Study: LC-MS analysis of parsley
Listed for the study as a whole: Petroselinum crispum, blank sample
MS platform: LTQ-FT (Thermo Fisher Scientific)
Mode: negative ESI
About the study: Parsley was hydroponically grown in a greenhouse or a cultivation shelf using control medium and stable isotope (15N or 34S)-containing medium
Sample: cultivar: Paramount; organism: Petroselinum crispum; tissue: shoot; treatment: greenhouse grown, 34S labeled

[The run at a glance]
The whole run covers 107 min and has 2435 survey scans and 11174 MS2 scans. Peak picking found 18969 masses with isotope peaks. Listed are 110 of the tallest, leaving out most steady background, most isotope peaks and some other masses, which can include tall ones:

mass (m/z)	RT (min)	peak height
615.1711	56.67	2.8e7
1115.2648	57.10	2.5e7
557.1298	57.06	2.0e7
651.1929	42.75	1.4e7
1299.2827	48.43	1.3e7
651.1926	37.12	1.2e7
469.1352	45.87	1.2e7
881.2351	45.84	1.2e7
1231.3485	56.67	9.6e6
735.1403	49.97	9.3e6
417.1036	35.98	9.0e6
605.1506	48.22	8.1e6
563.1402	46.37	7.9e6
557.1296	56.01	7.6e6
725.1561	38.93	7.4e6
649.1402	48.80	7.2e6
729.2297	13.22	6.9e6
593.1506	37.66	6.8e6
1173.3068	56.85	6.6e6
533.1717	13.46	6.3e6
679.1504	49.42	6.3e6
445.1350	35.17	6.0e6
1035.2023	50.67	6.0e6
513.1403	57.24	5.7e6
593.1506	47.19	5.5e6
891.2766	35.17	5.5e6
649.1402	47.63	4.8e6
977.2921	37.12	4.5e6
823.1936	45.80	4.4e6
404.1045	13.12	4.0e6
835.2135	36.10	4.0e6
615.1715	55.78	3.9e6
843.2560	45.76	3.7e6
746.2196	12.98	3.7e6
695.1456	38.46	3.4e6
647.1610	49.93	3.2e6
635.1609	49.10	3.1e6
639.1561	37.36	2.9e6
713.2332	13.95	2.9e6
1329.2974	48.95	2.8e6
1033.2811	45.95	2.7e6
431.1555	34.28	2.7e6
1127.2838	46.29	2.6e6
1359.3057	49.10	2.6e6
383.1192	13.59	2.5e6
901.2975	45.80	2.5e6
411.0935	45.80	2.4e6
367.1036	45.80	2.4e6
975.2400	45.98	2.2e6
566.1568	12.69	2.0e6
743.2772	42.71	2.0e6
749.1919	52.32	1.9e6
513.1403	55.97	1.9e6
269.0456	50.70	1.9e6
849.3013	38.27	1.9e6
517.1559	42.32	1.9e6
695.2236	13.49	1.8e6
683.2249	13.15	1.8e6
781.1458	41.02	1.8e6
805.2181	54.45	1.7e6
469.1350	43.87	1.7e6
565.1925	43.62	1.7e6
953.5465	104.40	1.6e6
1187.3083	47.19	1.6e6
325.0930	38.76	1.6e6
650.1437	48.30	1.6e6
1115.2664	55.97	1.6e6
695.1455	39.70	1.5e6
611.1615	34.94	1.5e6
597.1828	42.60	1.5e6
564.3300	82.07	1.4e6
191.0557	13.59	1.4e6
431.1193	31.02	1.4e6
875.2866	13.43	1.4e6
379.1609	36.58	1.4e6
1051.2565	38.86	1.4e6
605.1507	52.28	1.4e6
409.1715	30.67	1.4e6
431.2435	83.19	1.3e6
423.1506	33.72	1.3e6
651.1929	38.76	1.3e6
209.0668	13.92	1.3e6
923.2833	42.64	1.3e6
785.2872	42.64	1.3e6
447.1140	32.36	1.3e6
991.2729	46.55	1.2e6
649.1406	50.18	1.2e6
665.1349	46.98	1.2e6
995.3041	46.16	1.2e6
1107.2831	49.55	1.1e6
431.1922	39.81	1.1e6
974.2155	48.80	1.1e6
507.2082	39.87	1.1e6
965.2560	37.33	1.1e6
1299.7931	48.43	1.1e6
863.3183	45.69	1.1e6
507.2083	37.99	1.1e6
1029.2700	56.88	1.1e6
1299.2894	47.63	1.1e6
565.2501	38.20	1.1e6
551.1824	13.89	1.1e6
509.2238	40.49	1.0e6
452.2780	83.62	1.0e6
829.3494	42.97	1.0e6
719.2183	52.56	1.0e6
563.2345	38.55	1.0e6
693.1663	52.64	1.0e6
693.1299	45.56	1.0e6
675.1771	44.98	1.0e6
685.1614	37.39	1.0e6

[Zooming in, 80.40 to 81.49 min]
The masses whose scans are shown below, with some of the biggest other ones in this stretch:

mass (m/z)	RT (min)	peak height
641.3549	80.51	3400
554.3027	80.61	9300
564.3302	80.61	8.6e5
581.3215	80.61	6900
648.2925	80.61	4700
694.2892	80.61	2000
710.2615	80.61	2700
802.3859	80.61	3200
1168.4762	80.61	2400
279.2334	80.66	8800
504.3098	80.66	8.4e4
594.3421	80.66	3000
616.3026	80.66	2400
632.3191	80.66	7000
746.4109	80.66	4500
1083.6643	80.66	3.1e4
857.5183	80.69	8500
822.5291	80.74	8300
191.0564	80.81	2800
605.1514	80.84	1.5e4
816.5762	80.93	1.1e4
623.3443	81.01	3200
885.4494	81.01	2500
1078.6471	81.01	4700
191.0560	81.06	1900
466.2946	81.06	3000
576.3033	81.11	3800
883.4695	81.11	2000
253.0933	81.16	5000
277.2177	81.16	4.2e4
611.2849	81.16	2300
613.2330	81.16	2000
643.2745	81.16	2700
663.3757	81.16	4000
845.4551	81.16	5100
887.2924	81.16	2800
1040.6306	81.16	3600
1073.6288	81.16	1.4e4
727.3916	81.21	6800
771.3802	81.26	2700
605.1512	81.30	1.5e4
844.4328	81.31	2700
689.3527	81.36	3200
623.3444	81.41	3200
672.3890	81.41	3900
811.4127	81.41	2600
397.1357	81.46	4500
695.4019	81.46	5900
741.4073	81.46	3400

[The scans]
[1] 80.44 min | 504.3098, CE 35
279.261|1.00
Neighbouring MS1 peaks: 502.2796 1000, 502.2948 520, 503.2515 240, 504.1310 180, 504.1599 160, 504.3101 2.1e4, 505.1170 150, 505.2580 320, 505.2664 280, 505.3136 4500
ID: Best ion formula, uncertain: C25H47NO7P-. Another ion of the same compound would help confirm this.

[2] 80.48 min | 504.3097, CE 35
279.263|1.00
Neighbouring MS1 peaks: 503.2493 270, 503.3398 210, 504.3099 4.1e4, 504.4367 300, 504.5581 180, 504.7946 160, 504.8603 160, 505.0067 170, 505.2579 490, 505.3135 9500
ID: Best ion formula, uncertain: C25H47NO7P-. Another ion of the same compound would help confirm this.

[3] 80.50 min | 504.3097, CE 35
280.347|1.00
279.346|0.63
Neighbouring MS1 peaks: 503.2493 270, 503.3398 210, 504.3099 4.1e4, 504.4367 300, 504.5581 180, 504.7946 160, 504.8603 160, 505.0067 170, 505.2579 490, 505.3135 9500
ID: The ion is C25H47NO7P-. A better scan would help confirm this. Some main peaks are unassigned, so the spectrum may be mixed.

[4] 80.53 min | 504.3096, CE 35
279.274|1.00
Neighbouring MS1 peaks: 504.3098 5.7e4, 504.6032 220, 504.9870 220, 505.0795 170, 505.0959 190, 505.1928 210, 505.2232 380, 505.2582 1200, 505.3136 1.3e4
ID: The ion is C25H47NO7P-. A better scan would help confirm this.

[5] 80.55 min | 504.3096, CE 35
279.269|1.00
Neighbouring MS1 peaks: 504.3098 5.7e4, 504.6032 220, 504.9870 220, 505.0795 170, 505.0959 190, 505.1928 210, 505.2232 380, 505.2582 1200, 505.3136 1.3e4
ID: Ion C25H47NO7P-, likely [M-H]- of C25H48NO7P; structure open. Class: Glycerophospholipids. A better scan would help confirm this.
Fragment ions: 279.269 C19H35O-
Structure candidates for C25H48NO7P [M-H]-, most likely first: CCCCCC=CCC=CCCCCCCCC(=O)OCC(O)COP(=O)(O)OCCN(C)C (in silico), p=0.12; CCCCCC=CCC=CCCCCCCCC(=O)OC(CO)COP(=O)(O)OCCN(C)C, p=0.12; not listed, p=0.76

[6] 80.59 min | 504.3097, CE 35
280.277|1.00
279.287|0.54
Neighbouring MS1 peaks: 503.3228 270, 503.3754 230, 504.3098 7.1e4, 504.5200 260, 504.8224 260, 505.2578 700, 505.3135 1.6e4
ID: Ion C25H47NO7P-, likely [M-H]- of C25H48NO7P; structure open. A better scan would help confirm this.
Structure candidates for C25H48NO7P [M-H]-, most likely first: CCCCCC=CCC=CCCCCCCCC(=O)OCC(O)COP(=O)(O)OCCN(C)C (in silico), p=0.12; CCCCCC=CCC=CCCCCCCCC(=O)OC(CO)COP(=O)(O)OCCN(C)C, p=0.12; not listed, p=0.76

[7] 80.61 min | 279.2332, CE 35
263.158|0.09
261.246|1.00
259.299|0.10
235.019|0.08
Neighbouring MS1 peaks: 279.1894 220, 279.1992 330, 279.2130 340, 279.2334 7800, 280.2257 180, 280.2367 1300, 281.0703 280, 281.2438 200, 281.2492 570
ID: Best ion formula, uncertain: C18H31O2-. Some main peaks are unassigned, so the spectrum may be mixed.

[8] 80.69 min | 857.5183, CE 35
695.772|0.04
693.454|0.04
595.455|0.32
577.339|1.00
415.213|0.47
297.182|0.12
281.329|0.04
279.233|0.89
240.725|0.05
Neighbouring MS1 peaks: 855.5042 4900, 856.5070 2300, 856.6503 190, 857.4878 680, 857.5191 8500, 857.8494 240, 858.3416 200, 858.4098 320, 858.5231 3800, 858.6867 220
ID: Best ion formula, uncertain: C45H78O13P-.
Fragment ions: 693.454 C32H70O13P-; 595.455 C42H59O2-; 577.339 C32H49O9-; 415.213 C24H31O6-; 297.182 C13H30O5P-; 279.233 C18H31O2-

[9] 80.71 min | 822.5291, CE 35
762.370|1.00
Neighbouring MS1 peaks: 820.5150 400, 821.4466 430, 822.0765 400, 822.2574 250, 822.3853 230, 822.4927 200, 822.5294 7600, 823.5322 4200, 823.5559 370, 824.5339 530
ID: Best ion formula, uncertain: C45H77NO10P-. Some main peaks are unassigned, so the spectrum may be mixed.

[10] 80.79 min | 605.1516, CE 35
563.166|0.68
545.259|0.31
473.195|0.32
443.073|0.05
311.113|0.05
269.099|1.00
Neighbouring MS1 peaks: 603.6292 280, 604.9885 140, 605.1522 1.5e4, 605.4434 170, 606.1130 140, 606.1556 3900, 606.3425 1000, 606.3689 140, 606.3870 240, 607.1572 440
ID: Best ion formula, uncertain: C28H29O15-. A better scan would help confirm this. Some main peaks are unassigned, so the spectrum may be mixed.

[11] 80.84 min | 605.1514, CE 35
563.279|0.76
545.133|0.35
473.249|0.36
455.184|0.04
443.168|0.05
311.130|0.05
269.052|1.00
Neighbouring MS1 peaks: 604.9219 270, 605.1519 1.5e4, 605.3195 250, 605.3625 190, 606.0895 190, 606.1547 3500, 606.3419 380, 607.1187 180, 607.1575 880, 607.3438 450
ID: Best ion formula, uncertain: C28H29O15-.

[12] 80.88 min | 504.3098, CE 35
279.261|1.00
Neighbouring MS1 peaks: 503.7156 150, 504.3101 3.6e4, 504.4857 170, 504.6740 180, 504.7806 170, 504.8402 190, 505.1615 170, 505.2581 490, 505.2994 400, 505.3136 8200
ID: Best ion formula, uncertain: C25H47NO7P-. A better scan would help confirm this.

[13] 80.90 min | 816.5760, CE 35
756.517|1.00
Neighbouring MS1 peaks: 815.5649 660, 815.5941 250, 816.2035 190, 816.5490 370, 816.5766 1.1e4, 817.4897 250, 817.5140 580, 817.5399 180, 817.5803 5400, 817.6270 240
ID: Best ion formula, uncertain: C44H83NO10P-.
Fragment ions: 756.517 C41H75NO9P- (C3H8O lost)

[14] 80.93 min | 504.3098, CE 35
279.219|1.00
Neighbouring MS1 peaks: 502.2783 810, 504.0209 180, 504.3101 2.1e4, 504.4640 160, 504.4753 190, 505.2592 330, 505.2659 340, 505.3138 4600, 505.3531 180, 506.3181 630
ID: Best ion formula, uncertain: C25H47NO7P-. A better scan would help confirm this.

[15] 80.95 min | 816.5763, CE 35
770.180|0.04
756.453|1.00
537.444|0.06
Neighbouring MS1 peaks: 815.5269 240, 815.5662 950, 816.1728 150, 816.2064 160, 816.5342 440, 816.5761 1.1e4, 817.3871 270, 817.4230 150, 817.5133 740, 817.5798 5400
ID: Best ion formula, uncertain: C44H83NO10P-. Some main peaks are unassigned, so the spectrum may be mixed.

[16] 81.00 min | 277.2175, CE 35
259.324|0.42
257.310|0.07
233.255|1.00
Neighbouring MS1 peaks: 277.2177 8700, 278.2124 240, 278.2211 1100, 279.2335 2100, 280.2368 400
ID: Best ion formula, uncertain: C18H29O2-. A better scan would help confirm this. Some main peaks are unassigned, so the spectrum may be mixed.

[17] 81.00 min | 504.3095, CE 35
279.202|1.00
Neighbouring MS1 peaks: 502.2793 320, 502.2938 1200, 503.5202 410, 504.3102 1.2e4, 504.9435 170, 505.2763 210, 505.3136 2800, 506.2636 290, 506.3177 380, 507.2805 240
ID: Best ion formula, uncertain: C25H47NO7P-. A better scan would help confirm this. Some main peaks are unassigned, so the spectrum may be mixed.

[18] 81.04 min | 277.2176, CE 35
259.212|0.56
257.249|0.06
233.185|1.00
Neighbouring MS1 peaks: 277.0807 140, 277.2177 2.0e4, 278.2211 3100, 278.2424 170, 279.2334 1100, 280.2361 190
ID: Best ion formula, uncertain: C18H29O2-. Some main peaks are unassigned, so the spectrum may be mixed.

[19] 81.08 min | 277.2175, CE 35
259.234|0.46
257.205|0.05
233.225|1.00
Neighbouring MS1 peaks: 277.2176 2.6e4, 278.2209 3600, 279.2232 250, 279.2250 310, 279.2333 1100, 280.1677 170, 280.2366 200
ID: Best ion formula, uncertain: C18H29O2-.

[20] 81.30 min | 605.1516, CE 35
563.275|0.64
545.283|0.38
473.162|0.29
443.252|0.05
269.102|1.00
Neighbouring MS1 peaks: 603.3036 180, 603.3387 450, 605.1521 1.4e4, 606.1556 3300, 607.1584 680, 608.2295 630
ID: The ion is C28H29O15-. A better scan would help confirm this. Some main peaks are unassigned, so the spectrum may be mixed.

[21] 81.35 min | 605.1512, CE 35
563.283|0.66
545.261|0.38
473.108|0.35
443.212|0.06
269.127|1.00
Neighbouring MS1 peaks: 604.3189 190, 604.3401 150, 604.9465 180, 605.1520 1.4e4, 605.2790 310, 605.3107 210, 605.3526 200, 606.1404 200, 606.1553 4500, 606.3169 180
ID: The ion is C28H29O15-. A better scan would help confirm this. Some main peaks are unassigned, so the spectrum may be mixed.

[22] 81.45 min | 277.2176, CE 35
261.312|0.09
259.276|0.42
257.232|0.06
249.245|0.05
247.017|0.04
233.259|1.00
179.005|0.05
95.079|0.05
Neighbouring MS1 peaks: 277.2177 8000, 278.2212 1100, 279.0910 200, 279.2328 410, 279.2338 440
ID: The ion is C18H29O2-. A better scan would help confirm this. Some main peaks are unassigned, so the spectrum may be mixed.

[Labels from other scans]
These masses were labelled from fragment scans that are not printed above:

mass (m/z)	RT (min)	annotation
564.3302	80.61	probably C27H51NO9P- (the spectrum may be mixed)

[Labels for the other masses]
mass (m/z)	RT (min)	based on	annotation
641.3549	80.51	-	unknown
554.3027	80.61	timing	probably [M+Cl]- of the molecule that gives 564.3302 (C26H50NO7P)
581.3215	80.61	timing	probably [M+NO3]- of the molecule that gives 564.3302 (C26H50NO7P)
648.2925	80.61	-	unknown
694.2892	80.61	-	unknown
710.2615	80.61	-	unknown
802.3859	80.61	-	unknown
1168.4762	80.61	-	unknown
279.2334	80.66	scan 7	tentatively C18H31O2- (the spectrum may be mixed)
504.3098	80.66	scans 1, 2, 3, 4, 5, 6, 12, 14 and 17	probably C25H48NO7P [M-H]-
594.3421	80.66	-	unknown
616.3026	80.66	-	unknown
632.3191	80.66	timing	probably [M+HCOO+HCOONa]- of the molecule that gives 564.3302 (C26H50NO7P)
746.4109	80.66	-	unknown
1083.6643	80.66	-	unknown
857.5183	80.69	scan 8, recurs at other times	tentatively C45H78O13P- (perhaps background, or a peak's tail)
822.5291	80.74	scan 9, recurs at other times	tentatively C45H77NO10P- (the spectrum may be mixed) (perhaps background, or a peak's tail)
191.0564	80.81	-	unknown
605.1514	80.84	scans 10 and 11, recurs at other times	tentatively C28H29O15- (the spectrum may be mixed) (perhaps background, or a peak's tail)
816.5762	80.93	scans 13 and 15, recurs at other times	tentatively C44H83NO10P- (perhaps background, or a peak's tail)
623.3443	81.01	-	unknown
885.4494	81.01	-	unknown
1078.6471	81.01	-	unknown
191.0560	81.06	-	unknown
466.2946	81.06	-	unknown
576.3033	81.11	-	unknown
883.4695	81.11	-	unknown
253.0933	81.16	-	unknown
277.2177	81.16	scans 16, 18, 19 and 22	tentatively C18H29O2- (the spectrum may be mixed)
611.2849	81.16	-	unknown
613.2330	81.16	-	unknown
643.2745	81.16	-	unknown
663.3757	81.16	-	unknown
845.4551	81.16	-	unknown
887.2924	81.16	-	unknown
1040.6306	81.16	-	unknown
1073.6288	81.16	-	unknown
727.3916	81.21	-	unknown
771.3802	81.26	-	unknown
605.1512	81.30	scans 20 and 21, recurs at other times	probably C28H29O15- (the spectrum may be mixed) (perhaps background, or a peak's tail)
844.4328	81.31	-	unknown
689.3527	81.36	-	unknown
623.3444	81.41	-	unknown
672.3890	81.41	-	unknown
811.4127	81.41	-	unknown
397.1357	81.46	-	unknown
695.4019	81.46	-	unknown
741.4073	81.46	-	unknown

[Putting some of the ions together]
- At 80.61 min, 4 masses probably come from one molecule, C26H50NO7P: 564.3302 [M+HCOO]-, 554.3027 [M+Cl]-, 581.3215 [M+NO3]- and 632.3191 [M+HCOO+HCOONa]-.